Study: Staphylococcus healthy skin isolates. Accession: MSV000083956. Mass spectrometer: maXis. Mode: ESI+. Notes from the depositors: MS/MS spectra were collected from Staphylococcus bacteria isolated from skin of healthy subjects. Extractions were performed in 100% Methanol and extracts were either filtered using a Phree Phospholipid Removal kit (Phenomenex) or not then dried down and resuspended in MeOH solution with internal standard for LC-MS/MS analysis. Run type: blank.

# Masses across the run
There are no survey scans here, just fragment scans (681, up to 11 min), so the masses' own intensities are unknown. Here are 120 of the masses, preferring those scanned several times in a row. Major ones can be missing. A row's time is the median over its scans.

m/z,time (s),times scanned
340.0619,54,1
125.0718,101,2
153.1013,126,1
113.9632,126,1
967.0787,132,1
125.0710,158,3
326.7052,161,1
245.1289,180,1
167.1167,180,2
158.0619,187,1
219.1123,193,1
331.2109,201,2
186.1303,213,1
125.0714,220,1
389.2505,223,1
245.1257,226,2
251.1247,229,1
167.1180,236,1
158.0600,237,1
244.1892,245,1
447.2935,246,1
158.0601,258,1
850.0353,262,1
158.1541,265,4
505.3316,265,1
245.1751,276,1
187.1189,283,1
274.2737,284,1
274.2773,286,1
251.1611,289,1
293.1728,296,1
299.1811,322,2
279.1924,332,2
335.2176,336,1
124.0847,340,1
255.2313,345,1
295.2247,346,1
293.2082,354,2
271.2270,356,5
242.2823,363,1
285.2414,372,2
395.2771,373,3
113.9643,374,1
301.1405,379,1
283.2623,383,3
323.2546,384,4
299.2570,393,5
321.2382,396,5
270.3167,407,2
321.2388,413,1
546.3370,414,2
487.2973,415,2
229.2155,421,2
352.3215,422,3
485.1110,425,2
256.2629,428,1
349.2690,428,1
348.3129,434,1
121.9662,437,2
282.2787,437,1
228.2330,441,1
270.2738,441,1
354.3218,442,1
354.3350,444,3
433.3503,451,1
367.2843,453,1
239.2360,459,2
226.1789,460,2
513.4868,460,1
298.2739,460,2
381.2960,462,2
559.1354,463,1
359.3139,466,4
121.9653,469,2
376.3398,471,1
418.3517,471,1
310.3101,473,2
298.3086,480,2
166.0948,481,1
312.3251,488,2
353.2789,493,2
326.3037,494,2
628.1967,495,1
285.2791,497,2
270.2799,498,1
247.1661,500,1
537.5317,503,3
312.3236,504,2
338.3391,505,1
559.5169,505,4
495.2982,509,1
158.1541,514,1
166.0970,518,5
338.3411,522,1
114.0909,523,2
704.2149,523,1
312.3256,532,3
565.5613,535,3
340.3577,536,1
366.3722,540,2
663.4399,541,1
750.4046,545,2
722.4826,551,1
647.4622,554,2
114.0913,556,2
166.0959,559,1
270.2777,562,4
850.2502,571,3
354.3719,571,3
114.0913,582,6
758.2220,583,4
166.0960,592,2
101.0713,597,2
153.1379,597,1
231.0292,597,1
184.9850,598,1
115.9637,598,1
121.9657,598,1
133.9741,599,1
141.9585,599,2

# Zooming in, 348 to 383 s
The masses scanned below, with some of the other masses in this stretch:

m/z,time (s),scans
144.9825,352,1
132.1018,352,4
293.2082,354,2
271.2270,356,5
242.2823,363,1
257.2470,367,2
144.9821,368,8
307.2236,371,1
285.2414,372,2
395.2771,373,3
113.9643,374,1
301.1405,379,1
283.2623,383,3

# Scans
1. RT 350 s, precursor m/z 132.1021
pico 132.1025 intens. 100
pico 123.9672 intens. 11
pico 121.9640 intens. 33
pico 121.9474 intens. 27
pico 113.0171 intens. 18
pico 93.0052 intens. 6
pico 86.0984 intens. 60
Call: Tentative composition C6H14NO2+.

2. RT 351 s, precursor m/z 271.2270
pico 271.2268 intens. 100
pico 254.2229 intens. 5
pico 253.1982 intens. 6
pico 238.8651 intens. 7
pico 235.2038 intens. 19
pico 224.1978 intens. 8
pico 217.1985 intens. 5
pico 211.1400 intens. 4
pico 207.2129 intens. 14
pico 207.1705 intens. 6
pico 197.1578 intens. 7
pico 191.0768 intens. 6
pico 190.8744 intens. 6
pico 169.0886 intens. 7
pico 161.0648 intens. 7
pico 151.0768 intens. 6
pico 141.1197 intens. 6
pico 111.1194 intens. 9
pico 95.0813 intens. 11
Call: Tentative composition C16H31O3+. This scan alone may not settle the call.

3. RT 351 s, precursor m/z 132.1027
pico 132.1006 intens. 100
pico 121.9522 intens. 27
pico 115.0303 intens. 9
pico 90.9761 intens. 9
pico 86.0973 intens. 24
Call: Tentative composition C6H14NO2+.

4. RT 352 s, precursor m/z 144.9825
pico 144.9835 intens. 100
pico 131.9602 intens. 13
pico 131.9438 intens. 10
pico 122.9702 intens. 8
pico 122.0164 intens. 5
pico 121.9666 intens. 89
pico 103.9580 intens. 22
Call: Probably not a sample metabolite as such: chromium adduct ion, CrC2H7NO3+. This scan alone may not settle the call. (p = 0.83)

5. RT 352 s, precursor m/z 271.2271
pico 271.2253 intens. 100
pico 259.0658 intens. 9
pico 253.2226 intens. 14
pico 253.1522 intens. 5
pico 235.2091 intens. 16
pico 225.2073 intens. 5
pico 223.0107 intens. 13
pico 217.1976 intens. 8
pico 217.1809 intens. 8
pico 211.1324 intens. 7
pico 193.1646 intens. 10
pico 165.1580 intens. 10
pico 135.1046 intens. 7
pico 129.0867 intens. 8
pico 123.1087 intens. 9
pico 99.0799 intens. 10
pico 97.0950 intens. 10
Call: Tentative composition C16H31O3+. This scan alone may not settle the call.

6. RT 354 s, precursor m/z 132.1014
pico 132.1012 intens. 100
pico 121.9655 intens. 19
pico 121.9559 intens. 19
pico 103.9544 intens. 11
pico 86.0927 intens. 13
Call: Ion formula C6H14NO2+; adduct and structure open.

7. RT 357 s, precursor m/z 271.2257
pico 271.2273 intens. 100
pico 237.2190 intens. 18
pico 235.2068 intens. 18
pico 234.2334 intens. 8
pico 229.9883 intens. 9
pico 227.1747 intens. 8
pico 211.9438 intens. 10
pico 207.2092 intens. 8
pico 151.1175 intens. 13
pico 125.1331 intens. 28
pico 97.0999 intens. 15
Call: Tentative composition C16H31O3+. This scan alone may not settle the call. (p = 0.73).
Assigned peaks: 271.2273 C16H31O3+ precursor; 235.2068 C16H27O+ loss of 2 H2O; 207.2092 C15H27+ loss of CH2O2 + H2O; 125.1331 C9H17+; 97.0999 C7H13+

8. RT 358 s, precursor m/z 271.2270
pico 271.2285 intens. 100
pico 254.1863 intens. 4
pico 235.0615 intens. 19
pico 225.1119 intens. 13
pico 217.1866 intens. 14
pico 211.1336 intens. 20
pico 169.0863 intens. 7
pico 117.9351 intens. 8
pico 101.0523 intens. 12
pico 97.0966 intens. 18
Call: Tentative composition C16H31O3+. This scan alone may not settle the call.

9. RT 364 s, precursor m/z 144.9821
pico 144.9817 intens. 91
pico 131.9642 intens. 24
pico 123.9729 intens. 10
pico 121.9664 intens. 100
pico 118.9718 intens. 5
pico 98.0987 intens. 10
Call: Tentative composition C5H2N2NaS+. This scan alone may not settle the call. Some main peaks are unassigned, so the spectrum may be mixed.

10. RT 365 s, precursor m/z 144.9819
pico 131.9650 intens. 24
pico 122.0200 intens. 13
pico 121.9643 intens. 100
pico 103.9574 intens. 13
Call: Likely inorganic or metal-containing ion. (p = 0.80)

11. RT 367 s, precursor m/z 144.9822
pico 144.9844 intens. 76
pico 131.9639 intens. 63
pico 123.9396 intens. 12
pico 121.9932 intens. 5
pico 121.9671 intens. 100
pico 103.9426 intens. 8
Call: Tentative composition C5H2N2NaS+. Some main peaks are unassigned, so the spectrum may be mixed.

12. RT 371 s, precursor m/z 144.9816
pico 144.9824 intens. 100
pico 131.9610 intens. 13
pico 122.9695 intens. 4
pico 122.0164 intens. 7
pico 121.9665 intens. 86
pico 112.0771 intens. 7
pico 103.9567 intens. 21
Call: Likely inorganic or metal-containing ion. (p = 0.80)

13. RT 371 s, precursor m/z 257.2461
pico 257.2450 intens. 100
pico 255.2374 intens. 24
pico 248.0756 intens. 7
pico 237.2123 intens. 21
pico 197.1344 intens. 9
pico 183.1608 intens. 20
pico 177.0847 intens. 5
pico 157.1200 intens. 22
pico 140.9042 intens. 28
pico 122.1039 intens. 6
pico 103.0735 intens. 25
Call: Tentative composition C16H33O2+. This scan alone may not settle the call.

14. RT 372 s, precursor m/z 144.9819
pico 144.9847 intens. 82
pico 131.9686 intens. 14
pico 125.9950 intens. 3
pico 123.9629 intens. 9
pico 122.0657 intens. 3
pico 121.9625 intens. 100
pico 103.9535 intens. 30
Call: Likely inorganic or metal-containing ion. (p = 0.80)

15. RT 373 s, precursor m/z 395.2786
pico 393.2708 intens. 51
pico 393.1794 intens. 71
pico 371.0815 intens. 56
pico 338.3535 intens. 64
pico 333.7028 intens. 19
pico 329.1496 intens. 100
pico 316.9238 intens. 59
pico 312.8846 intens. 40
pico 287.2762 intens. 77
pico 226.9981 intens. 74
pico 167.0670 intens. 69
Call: Tentative composition C21H40NaO5+. This ion alone may not settle the call.

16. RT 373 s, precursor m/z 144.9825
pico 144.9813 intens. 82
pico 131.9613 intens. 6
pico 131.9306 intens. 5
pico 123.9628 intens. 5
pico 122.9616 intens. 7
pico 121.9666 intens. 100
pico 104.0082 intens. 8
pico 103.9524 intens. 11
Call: Tentative composition C5H2N2NaS+. This scan alone may not settle the call. Some main peaks are unassigned, so the spectrum may be mixed.

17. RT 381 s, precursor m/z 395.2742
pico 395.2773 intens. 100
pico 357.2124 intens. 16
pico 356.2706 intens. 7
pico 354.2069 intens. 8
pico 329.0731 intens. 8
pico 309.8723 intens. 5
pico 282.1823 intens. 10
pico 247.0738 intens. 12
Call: Tentative composition C21H40NaO5+. This ion alone may not settle the call.

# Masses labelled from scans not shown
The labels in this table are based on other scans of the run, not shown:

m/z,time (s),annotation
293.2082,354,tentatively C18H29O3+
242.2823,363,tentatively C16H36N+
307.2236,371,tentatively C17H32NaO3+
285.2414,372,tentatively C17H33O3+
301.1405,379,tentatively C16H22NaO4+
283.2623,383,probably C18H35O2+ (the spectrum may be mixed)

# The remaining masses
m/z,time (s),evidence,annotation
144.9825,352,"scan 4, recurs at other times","probably a chromium adduct ion (perhaps background, or a peak's tail)"
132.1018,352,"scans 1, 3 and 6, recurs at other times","tentatively C6H14NO2+ (perhaps background, or a peak's tail)"
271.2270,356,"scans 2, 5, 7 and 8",tentatively C16H31O3+
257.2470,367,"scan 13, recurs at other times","tentatively C16H33O2+ (perhaps background, or a peak's tail)"
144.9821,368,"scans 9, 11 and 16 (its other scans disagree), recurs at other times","tentatively C5H2N2NaS+ (the spectrum may be mixed) (perhaps background, or a peak's tail)"
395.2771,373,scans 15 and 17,tentatively C21H40NaO5+
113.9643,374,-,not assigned